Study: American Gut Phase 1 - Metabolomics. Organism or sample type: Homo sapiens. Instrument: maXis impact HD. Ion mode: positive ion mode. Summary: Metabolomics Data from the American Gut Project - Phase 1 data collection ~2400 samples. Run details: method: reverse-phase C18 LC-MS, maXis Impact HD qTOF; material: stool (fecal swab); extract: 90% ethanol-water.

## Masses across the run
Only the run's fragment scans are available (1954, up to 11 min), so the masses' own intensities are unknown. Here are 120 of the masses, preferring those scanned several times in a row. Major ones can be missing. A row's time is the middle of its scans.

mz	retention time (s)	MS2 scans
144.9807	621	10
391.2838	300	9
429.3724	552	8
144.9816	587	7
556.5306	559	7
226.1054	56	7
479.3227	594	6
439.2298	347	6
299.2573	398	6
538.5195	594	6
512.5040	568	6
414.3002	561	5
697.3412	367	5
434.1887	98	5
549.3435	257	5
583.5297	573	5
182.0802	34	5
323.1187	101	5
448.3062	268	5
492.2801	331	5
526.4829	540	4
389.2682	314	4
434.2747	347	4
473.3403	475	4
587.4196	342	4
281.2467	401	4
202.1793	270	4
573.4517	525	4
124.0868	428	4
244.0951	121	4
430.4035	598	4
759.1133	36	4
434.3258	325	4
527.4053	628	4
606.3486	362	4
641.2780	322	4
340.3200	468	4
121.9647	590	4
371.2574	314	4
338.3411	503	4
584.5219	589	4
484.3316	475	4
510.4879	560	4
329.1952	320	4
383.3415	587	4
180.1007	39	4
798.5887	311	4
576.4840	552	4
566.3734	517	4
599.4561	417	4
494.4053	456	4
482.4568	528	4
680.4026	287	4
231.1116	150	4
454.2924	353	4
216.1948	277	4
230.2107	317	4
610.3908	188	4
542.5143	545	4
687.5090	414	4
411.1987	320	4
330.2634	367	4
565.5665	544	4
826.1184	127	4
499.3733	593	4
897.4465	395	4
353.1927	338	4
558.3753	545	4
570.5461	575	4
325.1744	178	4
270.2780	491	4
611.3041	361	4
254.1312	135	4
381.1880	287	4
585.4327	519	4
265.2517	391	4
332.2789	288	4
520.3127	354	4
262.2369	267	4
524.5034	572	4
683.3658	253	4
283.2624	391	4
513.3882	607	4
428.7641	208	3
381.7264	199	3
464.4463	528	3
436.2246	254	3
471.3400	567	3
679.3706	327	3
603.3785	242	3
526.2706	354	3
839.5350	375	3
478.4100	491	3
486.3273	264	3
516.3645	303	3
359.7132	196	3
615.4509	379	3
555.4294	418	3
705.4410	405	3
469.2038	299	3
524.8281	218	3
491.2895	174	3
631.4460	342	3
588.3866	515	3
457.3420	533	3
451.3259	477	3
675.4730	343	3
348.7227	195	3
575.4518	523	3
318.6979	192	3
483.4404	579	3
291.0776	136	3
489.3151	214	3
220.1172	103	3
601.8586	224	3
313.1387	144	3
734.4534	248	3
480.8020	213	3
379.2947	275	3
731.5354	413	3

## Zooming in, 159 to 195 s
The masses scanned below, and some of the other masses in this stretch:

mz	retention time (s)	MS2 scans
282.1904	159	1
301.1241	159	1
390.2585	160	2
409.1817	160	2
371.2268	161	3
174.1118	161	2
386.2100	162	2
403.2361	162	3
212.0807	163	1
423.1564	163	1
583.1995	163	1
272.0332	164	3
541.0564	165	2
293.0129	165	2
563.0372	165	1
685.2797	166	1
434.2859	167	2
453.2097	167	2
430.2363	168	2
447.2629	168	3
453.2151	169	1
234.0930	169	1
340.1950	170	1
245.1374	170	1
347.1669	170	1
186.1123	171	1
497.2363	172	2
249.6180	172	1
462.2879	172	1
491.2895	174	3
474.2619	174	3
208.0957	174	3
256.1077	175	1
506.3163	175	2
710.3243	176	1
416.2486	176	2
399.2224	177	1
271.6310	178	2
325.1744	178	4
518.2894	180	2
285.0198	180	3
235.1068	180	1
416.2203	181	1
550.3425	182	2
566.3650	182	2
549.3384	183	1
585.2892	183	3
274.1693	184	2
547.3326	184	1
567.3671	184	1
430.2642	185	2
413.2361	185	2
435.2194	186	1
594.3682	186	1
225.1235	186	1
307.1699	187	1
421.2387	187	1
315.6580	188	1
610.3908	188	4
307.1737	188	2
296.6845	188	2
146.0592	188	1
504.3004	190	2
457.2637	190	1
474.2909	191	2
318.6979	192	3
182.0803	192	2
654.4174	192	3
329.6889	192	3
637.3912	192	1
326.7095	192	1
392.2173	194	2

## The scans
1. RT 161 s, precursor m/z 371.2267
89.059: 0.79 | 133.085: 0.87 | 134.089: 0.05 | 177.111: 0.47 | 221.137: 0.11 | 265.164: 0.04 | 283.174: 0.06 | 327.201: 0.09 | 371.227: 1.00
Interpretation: The ion is C16H35O9+. Likely class: Organooxygen compounds.
Assigned peaks:
  371.227 precursor
  327.201 C14H31O8+ (loss of C2H4O)
  283.174 C12H27O7+ (loss of C4H8O2)
  265.164 C12H25O6+
  221.137 C10H21O5+
  177.111 C8H17O4+
  133.085 C6H13O3+
  89.059 C4H9O2+

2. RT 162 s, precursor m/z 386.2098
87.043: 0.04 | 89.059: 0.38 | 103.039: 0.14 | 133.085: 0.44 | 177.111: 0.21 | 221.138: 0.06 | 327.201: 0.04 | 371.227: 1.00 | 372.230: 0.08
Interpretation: Likely magnesium adduct ion: MgC13H34N2O9+. This scan alone may not settle the call.

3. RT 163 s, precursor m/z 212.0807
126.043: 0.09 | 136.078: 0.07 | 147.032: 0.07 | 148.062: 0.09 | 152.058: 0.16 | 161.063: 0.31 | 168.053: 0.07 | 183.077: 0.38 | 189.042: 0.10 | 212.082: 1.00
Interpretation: Best ion formula, uncertain: C12H10N3O+. This scan alone may not settle the call.

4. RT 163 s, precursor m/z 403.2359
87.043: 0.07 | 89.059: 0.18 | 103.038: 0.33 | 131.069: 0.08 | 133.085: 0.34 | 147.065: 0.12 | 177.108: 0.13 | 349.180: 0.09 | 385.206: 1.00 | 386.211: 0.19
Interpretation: Likely magnesium adduct ion: MgC14H36N4O6Na+.

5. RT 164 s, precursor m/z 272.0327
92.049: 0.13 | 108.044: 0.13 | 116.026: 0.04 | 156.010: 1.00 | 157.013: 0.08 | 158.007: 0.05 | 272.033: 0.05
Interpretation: Tentatively sulfamethizole, Cc1nnc(NS(=O)(=O)c2ccc(N)cc2)s1 (C9H10N4O2S2, [M+H]+). What was isolated is the M+1 isotope of that ion.

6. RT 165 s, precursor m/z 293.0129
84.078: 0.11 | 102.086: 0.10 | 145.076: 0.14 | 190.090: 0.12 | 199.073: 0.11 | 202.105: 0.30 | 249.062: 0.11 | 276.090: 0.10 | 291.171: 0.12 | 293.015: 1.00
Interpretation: Unassigned.

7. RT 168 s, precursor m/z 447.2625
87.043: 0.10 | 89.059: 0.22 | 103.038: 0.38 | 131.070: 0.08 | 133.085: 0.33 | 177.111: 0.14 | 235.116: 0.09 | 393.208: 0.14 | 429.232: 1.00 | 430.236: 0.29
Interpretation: Fragments with one fitting formula: 131.070 C6H11O3+, 103.038 C4H7O3+, 89.059 C4H9O2+, 87.043 C4H7O2+. Commonly read as 89.059 (polyethylene glycol unit), though other structures fit.

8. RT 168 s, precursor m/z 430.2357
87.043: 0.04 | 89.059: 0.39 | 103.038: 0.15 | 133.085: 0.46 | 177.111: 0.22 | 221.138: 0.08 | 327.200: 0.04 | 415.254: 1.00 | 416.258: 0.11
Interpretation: Fragments with one fitting formula: 103.038 C4H7O3+, 89.059 C4H9O2+. Commonly read as 89.059 (polyethylene glycol unit), though other structures fit.

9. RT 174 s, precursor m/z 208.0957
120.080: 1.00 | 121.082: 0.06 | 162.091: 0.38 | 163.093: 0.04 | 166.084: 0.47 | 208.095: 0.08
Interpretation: [M+H]+ of N-acetylphenylalanine (C11H13NO3); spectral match. CC(=O)NC(Cc1ccccc1)C(=O)O. Compound class: Organic acids and derivatives / Carboxylic acids and derivatives.
Assigned peaks:
  208.095 precursor
  162.091 C10H12NO+ (loss of CH2O2)
  120.080 C8H10N+ phenylalanine immonium

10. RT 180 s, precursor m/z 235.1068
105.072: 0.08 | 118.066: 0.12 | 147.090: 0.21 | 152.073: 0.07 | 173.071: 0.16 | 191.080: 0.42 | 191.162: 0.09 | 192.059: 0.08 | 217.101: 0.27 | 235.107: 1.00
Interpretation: C12H15N2O3+; most likely C12H14N2O3 as [M+H]+. No structure assigned.

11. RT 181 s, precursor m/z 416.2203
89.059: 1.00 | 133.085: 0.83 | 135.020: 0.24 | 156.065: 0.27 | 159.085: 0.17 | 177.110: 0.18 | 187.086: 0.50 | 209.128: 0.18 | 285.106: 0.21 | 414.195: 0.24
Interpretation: Fragments with one fitting formula: 156.065 C7H10NO3+, 89.059 C4H9O2+. Commonly read as 89.059 (polyethylene glycol unit), though other structures fit.

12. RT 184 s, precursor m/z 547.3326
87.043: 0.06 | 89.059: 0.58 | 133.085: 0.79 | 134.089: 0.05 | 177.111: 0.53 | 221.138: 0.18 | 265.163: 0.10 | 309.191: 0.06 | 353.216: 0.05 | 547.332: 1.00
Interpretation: The ion is C24H51O13+. Likely class: Organooxygen compounds.
Assigned peaks:
  547.332 precursor
  353.216 C16H33O8+
  309.191 C14H29O7+
  265.163 C12H25O6+
  221.138 C10H21O5+
  177.111 C8H17O4+
  133.085 C6H13O3+
  89.059 C4H9O2+
  87.043 C4H7O2+

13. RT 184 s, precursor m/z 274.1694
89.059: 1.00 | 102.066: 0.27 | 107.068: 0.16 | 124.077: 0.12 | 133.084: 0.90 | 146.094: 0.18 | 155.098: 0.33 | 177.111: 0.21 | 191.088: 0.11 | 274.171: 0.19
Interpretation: Unassigned.

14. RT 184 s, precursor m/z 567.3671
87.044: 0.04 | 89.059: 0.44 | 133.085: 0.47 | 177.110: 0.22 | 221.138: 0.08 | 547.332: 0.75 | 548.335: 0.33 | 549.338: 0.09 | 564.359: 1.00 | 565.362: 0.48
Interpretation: Best ion formula, uncertain: C23H55N2O13+. Another ion of the same compound would help confirm this. Much of the strong signal is not assigned to this ion.

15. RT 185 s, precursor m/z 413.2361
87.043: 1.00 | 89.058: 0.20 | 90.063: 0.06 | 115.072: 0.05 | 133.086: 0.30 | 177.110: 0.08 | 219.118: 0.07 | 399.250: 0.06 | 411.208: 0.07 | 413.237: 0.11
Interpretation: Best ion formula, uncertain: C18H37O10+.
Assigned peaks:
  413.237 precursor
  177.110 C8H17O4+
  133.086 C6H13O3+
  89.058 C4H9O2+
  87.043 C4H7O2+

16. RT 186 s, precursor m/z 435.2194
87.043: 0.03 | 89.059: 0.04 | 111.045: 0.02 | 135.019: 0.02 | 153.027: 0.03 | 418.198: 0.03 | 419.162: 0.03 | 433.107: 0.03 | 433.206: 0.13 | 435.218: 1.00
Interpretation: The ion is C18H36NaO10+. Another ion of the same compound would help confirm this.

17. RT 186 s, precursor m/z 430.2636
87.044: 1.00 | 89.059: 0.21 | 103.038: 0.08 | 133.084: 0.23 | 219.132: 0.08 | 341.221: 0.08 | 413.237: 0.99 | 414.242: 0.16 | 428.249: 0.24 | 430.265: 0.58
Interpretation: Best ion formula, uncertain: C18H40NO10+. Another ion of the same compound would help confirm this.
Assigned peaks:
  430.265 precursor
  413.237 C18H37O10+ (loss of NH3)
  103.038 C4H7O3+
  89.059 C4H9O2+
  87.044 C4H7O2+

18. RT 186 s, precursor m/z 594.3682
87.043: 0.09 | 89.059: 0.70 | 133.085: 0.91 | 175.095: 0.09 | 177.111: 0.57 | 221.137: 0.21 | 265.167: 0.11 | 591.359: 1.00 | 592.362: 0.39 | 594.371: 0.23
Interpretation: C25H56NO14+; most likely C25H52O14 as [M+NH4]+. No structure assigned. Likely class: Organooxygen compounds.
Ranked candidates for C25H52O14 [M+NH4]+:
  OCCOCCOCCOCCOCCOCCOCCOCCOCCOCCOCCOCCOCO (in silico): 0.08
  OCCOCCOCCOCCOCCOCCOCCOCCOCCOCCOCCOCC(O)CO (in silico): 0.05
  not listed: 0.87
Assigned peaks:
  594.371 precursor
  265.167 C15H23NO3+•
  221.137 C10H21O5+
  177.111 C8H17O4+
  175.095 C8H15O4+
  133.085 C6H13O3+
  89.059 C4H9O2+
  87.043 C4H7O2+

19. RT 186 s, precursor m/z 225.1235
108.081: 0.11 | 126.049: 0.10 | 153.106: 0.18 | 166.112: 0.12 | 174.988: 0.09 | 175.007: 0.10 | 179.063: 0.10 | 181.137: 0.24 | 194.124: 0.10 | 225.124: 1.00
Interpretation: Fragments with one fitting formula: 108.081 C7H10N+.

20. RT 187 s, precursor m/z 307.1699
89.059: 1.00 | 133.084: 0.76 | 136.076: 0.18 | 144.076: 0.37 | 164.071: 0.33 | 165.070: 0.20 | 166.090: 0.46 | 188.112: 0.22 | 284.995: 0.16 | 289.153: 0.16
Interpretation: Fragments with one fitting formula: 89.059 C4H9O2+. Commonly read as 89.059 (polyethylene glycol unit), though other structures fit.

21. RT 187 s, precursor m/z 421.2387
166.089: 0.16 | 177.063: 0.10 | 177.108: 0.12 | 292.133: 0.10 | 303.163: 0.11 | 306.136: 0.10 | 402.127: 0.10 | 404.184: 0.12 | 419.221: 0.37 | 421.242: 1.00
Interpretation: Not annotated.

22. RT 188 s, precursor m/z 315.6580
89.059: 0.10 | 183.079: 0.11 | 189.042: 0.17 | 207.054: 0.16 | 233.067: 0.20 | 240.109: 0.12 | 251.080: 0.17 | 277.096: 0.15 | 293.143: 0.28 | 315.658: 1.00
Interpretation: Fragments with one fitting formula: 89.059 C4H9O2+. Commonly read as 89.059 (polyethylene glycol unit), though other structures fit.

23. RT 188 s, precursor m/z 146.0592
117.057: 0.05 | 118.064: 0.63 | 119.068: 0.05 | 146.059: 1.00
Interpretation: The ion is C9H8NO+.
Assigned peaks:
  146.059 precursor
  118.064 C8H8N+ (loss of CO)

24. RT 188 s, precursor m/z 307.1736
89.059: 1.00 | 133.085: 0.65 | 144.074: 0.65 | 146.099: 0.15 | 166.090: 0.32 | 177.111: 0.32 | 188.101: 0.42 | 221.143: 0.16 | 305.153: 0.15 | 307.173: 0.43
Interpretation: Fragments with one fitting formula: 89.059 C4H9O2+. Commonly read as 89.059 (polyethylene glycol unit), though other structures fit.

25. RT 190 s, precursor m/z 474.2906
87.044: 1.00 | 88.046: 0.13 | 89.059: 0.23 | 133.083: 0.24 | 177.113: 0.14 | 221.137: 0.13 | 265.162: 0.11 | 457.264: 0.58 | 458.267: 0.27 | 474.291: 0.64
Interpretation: C20H44NO11+; most likely C20H40O11 as [M+NH4]+. No structure assigned. Likely class: Organooxygen compounds.
Ranked candidates for C20H40O11 [M+NH4]+:
  CC(=O)OCCOCCOCCOCCOCCOCCOCCOCCOCCO (in silico): 0.20
  not listed: 0.80
Assigned peaks:
  474.291 precursor
  457.264 C20H41O11+ (loss of NH3)
  265.162 C12H25O6+
  221.137 C10H21O5+
  177.113 C11H15NO+•
  89.059 C4H9O2+
  87.044 C4H7O2+

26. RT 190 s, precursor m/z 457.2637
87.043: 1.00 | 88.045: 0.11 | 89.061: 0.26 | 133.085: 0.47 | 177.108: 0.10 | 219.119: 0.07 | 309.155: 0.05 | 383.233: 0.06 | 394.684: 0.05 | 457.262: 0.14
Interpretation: Elutes with scan 25, and together they fit one molecule, C20H40O11, as [M+NH4]+ there and [M+H]+ here. The ion is then C20H41O11+.
Assigned peaks:
  457.262 precursor
  133.085 C6H13O3+
  87.043 C4H7O2+

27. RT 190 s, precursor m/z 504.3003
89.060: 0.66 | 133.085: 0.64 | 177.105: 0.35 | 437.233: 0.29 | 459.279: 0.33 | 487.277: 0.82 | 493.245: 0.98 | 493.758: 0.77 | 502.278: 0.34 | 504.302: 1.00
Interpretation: Best ion formula, uncertain: C21H46NO12+. Another ion of the same compound would help confirm this.

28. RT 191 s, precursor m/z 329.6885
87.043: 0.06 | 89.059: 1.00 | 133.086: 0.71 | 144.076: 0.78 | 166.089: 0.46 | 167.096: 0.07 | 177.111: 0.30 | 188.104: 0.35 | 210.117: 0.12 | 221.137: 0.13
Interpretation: Fragments with one fitting formula: 89.059 C4H9O2+, 87.043 C4H7O2+. Commonly read as 89.059 (polyethylene glycol unit), though other structures fit.

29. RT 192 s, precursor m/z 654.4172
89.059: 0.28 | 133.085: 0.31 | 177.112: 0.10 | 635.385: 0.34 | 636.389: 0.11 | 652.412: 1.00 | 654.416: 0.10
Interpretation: Likely HO-PEG14-OH, OCCOCCOCCOCCOCCOCCOCCOCCOCCOCCOCCOCCOCCOCCO (C28H58O15, [M+NH4]+). What was isolated is the M+2 isotope of that ion.

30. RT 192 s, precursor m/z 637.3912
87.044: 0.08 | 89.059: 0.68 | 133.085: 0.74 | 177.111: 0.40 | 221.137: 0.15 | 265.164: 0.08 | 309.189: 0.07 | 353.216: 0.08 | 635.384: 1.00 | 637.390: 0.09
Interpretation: Tentatively HO-PEG14-OH, OCCOCCOCCOCCOCCOCCOCCOCCOCCOCCOCCOCCOCCOCCO (C28H58O15, [M+H]+). What was isolated is the M+2 isotope of that ion.

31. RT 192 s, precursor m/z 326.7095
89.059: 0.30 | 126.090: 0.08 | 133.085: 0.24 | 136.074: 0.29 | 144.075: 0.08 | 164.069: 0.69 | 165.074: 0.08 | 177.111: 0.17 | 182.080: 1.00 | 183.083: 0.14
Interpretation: Fragments with one fitting formula: 89.059 C4H9O2+. Commonly read as 89.059 (polyethylene glycol unit), though other structures fit.

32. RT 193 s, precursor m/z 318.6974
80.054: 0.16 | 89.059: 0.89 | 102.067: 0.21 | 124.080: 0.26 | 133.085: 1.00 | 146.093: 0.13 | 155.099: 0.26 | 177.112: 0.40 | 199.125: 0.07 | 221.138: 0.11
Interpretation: Fragments with one fitting formula: 89.059 C4H9O2+. Commonly read as 89.059 (polyethylene glycol unit), though other structures fit.

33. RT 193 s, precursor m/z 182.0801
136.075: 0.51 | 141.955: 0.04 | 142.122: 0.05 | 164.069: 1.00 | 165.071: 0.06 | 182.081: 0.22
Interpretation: C9H12NO3+; most likely C9H11NO3 as [M+H]+. No structure assigned. This scan alone may not settle the call.
Assigned peaks:
  182.081 precursor
  164.069 C9H10NO2+ (loss of H2O)
  136.075 C8H10NO+ (loss of CH2O2)

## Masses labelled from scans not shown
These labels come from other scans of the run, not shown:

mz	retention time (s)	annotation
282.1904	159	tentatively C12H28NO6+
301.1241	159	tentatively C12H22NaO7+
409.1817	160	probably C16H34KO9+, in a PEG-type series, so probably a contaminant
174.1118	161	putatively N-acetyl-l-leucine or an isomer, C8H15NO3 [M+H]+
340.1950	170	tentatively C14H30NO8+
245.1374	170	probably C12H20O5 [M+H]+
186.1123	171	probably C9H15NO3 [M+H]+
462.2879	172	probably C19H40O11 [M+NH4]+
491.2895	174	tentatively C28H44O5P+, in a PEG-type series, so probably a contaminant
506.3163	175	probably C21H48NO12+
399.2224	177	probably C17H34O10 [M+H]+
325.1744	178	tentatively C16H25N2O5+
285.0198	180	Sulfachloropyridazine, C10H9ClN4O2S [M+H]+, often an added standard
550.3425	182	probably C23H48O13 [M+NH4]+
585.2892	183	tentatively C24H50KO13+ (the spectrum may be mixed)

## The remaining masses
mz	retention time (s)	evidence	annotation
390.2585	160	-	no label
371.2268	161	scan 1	C16H35O9+
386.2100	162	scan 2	probably a magnesium adduct ion, in a PEG-type series, so probably a contaminant
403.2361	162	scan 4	probably a magnesium adduct ion, in a PEG-type series, so probably a contaminant
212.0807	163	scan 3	tentatively C12H10N3O+
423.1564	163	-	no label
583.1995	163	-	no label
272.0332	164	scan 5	perhaps an isotope peak of C9H11N4O2S2+
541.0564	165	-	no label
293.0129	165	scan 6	no label
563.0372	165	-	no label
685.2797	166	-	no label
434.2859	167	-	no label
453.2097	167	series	likely a PEG-type polymer or detergent, one of a series with steps of C2H4O
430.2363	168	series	likely a PEG-type polymer or detergent, one of a series with steps of C2H4O
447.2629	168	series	likely a PEG-type polymer or detergent, one of a series with steps of C2H4O
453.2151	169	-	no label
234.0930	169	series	likely a PEG-type polymer or detergent, one of a series with steps of C2H4O
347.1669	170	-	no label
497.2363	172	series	likely a PEG-type polymer or detergent, one of a series with steps of C2H4O
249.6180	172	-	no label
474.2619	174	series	likely a PEG-type polymer or detergent, one of a series with steps of C2H4O
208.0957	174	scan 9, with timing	putatively N-acetylphenylalanine, C11H13NO3 [M+H]+, though it may just be [M+Na]+ of the molecule that gives 186.1123 (C9H15NO3)
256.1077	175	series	likely a PEG-type polymer or detergent, one of a series with steps of C2H4O
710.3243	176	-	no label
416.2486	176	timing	probably [M+NH4]+ of the molecule that gives 399.2224 (C17H34O10)
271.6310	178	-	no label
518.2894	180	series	likely a PEG-type polymer or detergent, one of a series with steps of C2H4O
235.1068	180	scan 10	probably C12H14N2O3 [M+H]+
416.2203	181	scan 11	no label
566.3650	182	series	likely a PEG-type polymer or detergent, one of a series with steps of C2H4O
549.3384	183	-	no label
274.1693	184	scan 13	no label
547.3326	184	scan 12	C24H51O13+
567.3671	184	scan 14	tentatively C23H55N2O13+ (the spectrum may be mixed)
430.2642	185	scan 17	tentatively C18H40NO10+, in a PEG-type series, so probably a contaminant
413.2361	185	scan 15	tentatively C18H37O10+
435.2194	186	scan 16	probably C18H36NaO10+
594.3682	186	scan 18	probably C25H52O14 [M+NH4]+
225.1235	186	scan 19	no label
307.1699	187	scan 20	no label
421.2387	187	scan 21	no label
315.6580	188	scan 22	no label
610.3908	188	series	likely a PEG-type polymer or detergent, one of a series with steps of C2H4O
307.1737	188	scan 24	no label
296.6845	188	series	likely a PEG-type polymer or detergent, one of a series with steps of C2H4O
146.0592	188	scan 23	C9H8NO+
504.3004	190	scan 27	tentatively C21H46NO12+
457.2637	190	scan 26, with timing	probably [M+H]+ of the molecule that gives 474.2909 (C20H40O11), in a PEG-type series, so probably a contaminant
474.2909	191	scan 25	probably C20H40O11 [M+NH4]+, in a PEG-type series, so probably a contaminant
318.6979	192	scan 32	no label
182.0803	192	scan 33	probably C9H11NO3 [M+H]+
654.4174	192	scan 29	perhaps an isotope peak of C28H62NO15+, in a PEG-type series, so probably a contaminant
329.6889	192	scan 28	no label
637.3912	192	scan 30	perhaps an isotope peak of C28H59O15+
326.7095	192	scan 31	no label
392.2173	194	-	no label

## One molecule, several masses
- At 177 s, 2 masses probably come from one molecule, C17H34O10: 399.2224 [M+H]+ and 416.2486 [M+NH4]+.
- At 191 s, 2 masses probably come from one molecule, C20H40O11, in a PEG-type series, so probably a contaminant: 474.2909 [M+NH4]+ and 457.2637 [M+H]+.